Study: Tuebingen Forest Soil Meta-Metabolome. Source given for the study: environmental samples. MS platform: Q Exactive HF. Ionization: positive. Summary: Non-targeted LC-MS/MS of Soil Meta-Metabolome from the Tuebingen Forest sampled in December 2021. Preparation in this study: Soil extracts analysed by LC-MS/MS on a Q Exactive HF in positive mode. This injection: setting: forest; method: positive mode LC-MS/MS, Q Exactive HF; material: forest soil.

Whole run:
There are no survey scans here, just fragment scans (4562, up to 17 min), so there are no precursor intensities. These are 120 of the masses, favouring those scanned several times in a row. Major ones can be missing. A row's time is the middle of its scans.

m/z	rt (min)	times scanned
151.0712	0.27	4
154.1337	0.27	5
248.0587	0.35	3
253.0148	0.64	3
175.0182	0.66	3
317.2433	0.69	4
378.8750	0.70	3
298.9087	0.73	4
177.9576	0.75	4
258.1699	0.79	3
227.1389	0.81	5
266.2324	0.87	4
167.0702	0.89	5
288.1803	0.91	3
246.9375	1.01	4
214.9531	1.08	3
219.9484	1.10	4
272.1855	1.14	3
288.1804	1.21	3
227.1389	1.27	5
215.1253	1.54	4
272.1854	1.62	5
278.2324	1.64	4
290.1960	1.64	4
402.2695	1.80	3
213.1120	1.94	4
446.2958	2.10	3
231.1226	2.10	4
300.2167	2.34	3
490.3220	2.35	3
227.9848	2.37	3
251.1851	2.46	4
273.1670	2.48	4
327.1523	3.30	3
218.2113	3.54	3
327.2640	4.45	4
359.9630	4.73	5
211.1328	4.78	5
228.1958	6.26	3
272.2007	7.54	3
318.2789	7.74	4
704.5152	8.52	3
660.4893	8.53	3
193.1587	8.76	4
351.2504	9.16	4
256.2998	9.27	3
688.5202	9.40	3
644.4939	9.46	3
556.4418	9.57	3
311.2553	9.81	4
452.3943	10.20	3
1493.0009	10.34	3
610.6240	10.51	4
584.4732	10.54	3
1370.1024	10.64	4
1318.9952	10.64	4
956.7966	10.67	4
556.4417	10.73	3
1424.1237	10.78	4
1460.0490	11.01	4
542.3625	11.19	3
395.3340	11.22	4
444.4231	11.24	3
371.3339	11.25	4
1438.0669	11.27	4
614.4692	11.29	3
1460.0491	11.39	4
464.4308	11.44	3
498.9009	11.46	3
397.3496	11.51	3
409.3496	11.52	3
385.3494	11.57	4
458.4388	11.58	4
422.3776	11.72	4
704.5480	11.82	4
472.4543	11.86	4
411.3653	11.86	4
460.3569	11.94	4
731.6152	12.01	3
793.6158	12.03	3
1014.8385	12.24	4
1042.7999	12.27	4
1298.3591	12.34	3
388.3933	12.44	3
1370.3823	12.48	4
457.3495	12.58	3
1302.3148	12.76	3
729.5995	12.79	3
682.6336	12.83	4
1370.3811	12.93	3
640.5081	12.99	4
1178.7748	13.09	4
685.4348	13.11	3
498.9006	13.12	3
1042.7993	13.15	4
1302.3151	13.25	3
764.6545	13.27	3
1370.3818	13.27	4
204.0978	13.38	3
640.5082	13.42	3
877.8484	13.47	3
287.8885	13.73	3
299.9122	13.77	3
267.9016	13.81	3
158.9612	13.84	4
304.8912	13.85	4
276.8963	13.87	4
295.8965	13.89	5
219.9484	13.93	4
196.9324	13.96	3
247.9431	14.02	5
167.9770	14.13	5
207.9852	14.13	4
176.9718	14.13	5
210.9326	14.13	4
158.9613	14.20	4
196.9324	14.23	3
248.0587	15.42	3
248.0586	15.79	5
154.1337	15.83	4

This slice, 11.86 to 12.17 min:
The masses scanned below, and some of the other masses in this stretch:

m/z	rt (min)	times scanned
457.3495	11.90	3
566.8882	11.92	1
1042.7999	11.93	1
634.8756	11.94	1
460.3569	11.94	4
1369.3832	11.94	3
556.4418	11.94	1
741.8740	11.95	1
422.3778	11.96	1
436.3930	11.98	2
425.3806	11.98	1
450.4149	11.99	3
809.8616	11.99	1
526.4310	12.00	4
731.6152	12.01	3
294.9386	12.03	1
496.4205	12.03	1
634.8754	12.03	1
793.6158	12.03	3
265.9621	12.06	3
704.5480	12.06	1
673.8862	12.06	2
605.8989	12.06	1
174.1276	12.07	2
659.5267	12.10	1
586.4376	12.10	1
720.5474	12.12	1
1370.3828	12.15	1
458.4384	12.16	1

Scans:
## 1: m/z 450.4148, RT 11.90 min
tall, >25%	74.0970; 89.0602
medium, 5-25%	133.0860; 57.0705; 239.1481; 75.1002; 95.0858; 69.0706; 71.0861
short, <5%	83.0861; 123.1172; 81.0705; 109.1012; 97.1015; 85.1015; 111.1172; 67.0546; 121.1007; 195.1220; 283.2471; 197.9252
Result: Tentative composition C25H56NO5+.
Peaks:
  m/z 123.1172 C9H15+
  m/z 95.0858 C7H11+
  m/z 83.0861 C6H11+
  m/z 81.0705 C6H9+
  m/z 71.0861 C5H11+
  m/z 69.0706 C5H9+
  m/z 57.0705 C4H9+

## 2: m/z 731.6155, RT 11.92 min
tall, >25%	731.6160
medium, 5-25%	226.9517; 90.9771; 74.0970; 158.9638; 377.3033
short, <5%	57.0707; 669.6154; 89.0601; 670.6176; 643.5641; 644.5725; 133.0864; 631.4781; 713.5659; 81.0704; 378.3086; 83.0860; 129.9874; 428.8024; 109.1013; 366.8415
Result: Tentative composition C44H84NaO6+. The call may need more than this one scan.

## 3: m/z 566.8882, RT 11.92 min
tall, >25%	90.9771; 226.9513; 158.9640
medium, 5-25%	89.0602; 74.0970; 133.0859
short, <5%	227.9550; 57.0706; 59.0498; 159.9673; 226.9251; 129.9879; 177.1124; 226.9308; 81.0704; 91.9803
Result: Likely salt cluster ion.

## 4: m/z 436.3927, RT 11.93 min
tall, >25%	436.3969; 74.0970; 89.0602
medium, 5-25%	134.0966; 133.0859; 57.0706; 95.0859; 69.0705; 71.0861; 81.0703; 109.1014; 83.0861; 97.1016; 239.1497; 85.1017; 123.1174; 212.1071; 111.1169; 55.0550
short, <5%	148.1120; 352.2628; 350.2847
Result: Fragments with one fitting formula: 134.0966 C9H12N+, 133.0859 C6H13O3+, 123.1174 C9H15+, 111.1169 C8H15+, 109.1014 C8H13+, 97.1016 C7H13+, 95.0859 C7H11+, 89.0602 C4H9O2+, 85.1017 C6H13+, 83.0861 C6H11+, 81.0703 C6H9+, 74.0970 C4H12N+, 71.0861 C5H11+, 69.0705 C5H9+. Often a marker: 133.0859 (polyethylene glycol unit), 89.0602 (polyethylene glycol unit); isomers are possible. No confident formula. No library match.

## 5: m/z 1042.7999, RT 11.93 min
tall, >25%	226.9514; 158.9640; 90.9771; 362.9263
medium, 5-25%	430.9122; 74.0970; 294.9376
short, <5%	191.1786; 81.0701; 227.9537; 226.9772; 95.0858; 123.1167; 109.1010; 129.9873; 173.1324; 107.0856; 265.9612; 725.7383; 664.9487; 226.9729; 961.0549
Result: Likely salt cluster ion.

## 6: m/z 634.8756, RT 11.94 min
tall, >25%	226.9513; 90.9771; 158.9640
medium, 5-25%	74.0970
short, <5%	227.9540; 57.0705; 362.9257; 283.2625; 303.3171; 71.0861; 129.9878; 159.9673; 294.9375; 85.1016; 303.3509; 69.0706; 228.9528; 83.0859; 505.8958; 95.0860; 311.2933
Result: Likely salt cluster ion.

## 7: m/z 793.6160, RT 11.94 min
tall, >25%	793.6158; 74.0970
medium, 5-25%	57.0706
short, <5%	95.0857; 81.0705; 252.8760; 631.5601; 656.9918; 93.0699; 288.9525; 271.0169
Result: Fragments with one fitting formula: 95.0857 C7H11+, 81.0705 C6H9+, 74.0970 C4H12N+. No confident formula. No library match.

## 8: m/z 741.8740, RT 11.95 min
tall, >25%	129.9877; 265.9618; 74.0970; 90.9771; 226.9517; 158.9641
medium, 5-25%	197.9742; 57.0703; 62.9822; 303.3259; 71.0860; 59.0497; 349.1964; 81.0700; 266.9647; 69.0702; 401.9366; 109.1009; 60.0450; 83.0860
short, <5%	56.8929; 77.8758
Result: Fragments with one fitting formula: 83.0860 C6H11+, 81.0700 C6H9+, 74.0970 C4H12N+, 71.0860 C5H11+, 69.0702 C5H9+, 60.0450 C2H6NO+, 59.0497 C3H7O+, 57.0703 C4H9+. No confident formula. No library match.

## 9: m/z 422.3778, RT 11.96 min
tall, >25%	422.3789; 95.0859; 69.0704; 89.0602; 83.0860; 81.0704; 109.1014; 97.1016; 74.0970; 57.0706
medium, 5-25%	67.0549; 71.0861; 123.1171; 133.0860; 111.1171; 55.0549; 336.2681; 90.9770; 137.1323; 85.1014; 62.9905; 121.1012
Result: Ion formula C30H48N+; adduct and structure open. This scan alone may not settle the call.
Peaks:
  m/z 422.3789 C30H48N+ (precursor)
  m/z 137.1323 C10H17+
  m/z 123.1171 C9H15+
  m/z 121.1012 C9H13+
  m/z 111.1171 C8H15+
  m/z 109.1014 C8H13+
  m/z 97.1016 C7H13+
  m/z 95.0859 C7H11+
  m/z 85.1014 C6H13+
  m/z 83.0860 C6H11+
  m/z 81.0704 C6H9+
  m/z 74.0970 C4H12N+
  m/z 71.0861 C5H11+
  m/z 69.0704 C5H9+
  m/z 67.0549 C5H7+
  m/z 57.0706 C4H9+
  m/z 55.0549 C4H7+

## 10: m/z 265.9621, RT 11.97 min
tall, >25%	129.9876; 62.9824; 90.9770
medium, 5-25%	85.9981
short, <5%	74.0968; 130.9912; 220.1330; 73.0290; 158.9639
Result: Likely inorganic or metal-containing ion.

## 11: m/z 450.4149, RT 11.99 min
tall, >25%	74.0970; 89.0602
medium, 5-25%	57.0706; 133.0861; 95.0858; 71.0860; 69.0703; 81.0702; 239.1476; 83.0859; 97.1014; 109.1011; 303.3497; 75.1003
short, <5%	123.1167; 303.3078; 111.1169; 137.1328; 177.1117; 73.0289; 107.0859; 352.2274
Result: Tentative composition C25H56NO5+.
Peaks:
  m/z 123.1167 C9H15+
  m/z 109.1011 C8H13+
  m/z 97.1014 C7H13+
  m/z 95.0858 C7H11+
  m/z 83.0859 C6H11+
  m/z 81.0702 C6H9+
  m/z 71.0860 C5H11+
  m/z 69.0703 C5H9+
  m/z 57.0706 C4H9+

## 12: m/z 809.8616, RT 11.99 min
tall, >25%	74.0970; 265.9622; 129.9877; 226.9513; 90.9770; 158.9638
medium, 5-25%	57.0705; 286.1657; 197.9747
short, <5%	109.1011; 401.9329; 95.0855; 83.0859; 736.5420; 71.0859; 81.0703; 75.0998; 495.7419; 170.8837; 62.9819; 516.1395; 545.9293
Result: Fragments with one fitting formula: 74.0970 C4H12N+, 57.0705 C4H9+. No confident formula. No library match.

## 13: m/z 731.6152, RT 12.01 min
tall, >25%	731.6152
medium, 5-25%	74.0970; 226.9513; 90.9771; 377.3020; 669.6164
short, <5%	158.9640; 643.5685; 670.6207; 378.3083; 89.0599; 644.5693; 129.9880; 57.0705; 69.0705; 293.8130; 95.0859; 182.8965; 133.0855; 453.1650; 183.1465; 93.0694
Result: Fragments with one fitting formula: 95.0859 C7H11+, 89.0599 C4H9O2+, 74.0970 C4H12N+, 69.0705 C5H9+, 57.0705 C4H9+. Often a marker: 89.0599 (polyethylene glycol unit); isomers are possible. No confident formula. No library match.

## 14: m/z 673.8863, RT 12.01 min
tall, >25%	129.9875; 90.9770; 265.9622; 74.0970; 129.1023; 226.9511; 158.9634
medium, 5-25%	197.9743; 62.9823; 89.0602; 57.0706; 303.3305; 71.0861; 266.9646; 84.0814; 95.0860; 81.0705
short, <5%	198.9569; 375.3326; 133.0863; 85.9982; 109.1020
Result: Likely inorganic or metal-containing ion. This scan alone may not settle the call.

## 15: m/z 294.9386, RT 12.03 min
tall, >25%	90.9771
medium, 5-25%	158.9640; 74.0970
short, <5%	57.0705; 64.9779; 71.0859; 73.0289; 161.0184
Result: Likely salt cluster ion.

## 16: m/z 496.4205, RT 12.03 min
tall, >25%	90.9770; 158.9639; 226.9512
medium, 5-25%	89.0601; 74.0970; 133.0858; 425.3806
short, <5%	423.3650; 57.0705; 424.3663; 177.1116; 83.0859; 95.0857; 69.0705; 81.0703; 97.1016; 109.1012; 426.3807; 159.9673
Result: Tentative composition C26H58NO7+. Some main peaks are unassigned, so the spectrum may be mixed.

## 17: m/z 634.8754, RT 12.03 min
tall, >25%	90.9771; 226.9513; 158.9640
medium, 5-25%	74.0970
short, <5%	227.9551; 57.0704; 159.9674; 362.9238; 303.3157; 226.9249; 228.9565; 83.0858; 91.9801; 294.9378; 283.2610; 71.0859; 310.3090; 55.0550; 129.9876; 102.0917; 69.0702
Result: Likely salt cluster ion.

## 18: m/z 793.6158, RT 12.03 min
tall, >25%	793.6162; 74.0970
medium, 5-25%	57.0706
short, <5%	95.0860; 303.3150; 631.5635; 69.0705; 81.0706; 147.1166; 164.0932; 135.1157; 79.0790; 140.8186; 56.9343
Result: Fragments with one fitting formula: 95.0860 C7H11+, 74.0970 C4H12N+, 69.0705 C5H9+. No confident formula. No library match.

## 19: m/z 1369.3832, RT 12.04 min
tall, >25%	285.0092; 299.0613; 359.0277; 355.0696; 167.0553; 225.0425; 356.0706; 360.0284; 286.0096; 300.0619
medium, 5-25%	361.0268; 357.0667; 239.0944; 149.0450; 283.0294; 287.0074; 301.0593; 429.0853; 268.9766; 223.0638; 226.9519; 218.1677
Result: Likely siloxane background ion.

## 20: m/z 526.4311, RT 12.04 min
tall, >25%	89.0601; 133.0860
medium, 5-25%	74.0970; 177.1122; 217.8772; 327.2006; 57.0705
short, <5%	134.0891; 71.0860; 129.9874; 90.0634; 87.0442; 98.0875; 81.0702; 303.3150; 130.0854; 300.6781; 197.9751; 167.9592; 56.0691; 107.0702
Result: Tentative composition C27H60NO8+. Likely class: Organooxygen compounds.
Peaks:
  m/z 71.0860 C5H11+
  m/z 57.0705 C4H9+
Ranked candidates for C27H56O8 [M+NH4]+:
  CCCCCCCCCCCCCOCCOCCOCCOCCOCCOCCOCCO: 24%
  CC(C)CCCCCCCCCCOCCOCCOCCOCCOCCOCCOCCO: 3%
  CCCCCCCCCCCC(C)OCCOCCOCCOCCOCCOCCOCCO (in silico): 3%
  other: 70%

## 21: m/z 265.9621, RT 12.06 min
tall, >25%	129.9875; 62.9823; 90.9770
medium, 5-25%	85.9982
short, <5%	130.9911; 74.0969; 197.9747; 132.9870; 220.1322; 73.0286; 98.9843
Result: Likely inorganic or metal-containing ion.

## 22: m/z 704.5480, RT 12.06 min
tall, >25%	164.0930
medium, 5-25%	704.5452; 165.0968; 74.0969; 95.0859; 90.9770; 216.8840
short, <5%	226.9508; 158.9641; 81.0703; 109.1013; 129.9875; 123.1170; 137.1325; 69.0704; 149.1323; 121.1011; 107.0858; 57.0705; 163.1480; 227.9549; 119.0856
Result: Fragments with one fitting formula: 95.0859 C7H11+, 74.0969 C4H12N+. No confident formula. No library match.

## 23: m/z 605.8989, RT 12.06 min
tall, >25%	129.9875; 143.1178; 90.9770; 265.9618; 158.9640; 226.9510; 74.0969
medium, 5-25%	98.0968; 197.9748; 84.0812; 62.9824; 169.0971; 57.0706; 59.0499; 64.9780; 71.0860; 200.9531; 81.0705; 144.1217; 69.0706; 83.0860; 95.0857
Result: Likely inorganic or metal-containing ion. This scan alone may not settle the call.

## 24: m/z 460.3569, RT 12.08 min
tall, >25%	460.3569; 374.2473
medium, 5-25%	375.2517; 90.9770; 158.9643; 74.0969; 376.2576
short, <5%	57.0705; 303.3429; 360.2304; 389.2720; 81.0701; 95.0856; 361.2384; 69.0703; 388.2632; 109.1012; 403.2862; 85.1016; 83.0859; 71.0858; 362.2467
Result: Fragments with one fitting formula: 109.1012 C8H13+, 95.0856 C7H11+, 85.1016 C6H13+, 83.0859 C6H11+, 81.0701 C6H9+, 74.0969 C4H12N+, 71.0858 C5H11+, 69.0703 C5H9+, 57.0705 C4H9+. No confident formula. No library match.

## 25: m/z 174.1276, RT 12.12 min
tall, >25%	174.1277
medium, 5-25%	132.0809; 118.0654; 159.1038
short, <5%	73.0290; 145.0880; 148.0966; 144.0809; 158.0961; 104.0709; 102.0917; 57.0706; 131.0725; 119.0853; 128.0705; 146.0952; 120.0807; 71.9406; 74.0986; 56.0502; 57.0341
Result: [M+H]+ of C12H15N, probably 2,2,4-Trimethyl-1,2-dihydroquinoline, CC1=CC(C)(C)Nc2ccccc21. Likely class: Quinolines and derivatives.
Peaks:
  m/z 174.1277 C12H16N+ (precursor)
  m/z 159.1038 C11H13N+•
  m/z 158.0961 C11H12N+ (loss of CH4)
  m/z 144.0809 C10H10N+ (loss of C2H6)
  m/z 132.0809 C9H10N+ (loss of C3H6)
  m/z 120.0807 C8H10N+ (loss of C4H6)
  m/z 119.0853 C9H11+ (loss of C3H5N)
  m/z 118.0654 C8H8N+ (loss of C4H8)
  m/z 57.0706 C4H9+
  m/z 56.0502 C3H6N+
Ranked candidates for C12H15N [M+H]+:
  2,2,4-Trimethyl-1,2-dihydroquinoline, CC1=CC(C)(C)Nc2ccccc21: 74%
  other: 26%

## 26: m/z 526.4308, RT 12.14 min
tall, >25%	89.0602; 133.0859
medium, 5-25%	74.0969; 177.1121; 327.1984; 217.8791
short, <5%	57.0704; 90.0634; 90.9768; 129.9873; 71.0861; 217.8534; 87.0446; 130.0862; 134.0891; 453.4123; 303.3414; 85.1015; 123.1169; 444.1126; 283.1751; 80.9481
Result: Tentative composition C27H60NO8+.
Peaks:
  m/z 57.0704 C4H9+
Ranked candidates for C27H56O8 [M+NH4]+:
  CCCCCCCCCCCCCOCCOCCOCCOCCOCCOCCOCCO: 24%
  CC(C)CCCCCCCCCCOCCOCCOCCOCCOCCOCCOCCO: 3%
  CCCCCCCCCCCC(C)OCCOCCOCCOCCOCCOCCOCCO (in silico): 3%
  other: 70%

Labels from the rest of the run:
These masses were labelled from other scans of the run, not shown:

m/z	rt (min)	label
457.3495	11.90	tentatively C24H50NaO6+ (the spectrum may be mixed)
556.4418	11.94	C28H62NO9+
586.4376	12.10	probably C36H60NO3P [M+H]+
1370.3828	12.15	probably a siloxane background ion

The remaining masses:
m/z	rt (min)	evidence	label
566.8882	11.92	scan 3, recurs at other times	probably a salt cluster ion (perhaps background, or a peak's tail)
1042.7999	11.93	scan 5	probably a salt cluster ion
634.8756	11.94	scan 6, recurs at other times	probably a salt cluster ion (perhaps background, or a peak's tail)
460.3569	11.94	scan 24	unknown
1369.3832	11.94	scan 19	probably a siloxane background ion
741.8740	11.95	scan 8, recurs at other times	unknown (perhaps background, or a peak's tail)
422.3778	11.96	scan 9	probably C30H48N+
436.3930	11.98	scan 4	unknown
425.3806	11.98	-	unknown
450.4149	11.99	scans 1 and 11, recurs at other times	tentatively C25H56NO5+ (perhaps background, or a peak's tail)
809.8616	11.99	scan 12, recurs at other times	unknown (perhaps background, or a peak's tail)
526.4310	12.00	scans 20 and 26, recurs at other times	tentatively C27H60NO8+ (perhaps background, or a peak's tail)
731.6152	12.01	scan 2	tentatively C44H84NaO6+
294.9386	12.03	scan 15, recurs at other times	probably a salt cluster ion (perhaps background, or a peak's tail)
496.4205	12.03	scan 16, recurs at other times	tentatively C26H58NO7+ (the spectrum may be mixed) (perhaps background, or a peak's tail)
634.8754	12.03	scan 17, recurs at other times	probably a salt cluster ion (perhaps background, or a peak's tail)
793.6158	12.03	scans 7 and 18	unknown
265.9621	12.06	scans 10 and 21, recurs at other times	probably an inorganic or metal-containing ion (perhaps background, or a peak's tail)
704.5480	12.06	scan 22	unknown
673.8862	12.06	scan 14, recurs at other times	probably an inorganic or metal-containing ion (perhaps background, or a peak's tail)
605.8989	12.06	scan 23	probably an inorganic or metal-containing ion
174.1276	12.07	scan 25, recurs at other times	likely 2,2,4-Trimethyl-1,2-dihydroquinoline, C12H15N [M+H]+, usually a lab contaminant (perhaps background, or a peak's tail)
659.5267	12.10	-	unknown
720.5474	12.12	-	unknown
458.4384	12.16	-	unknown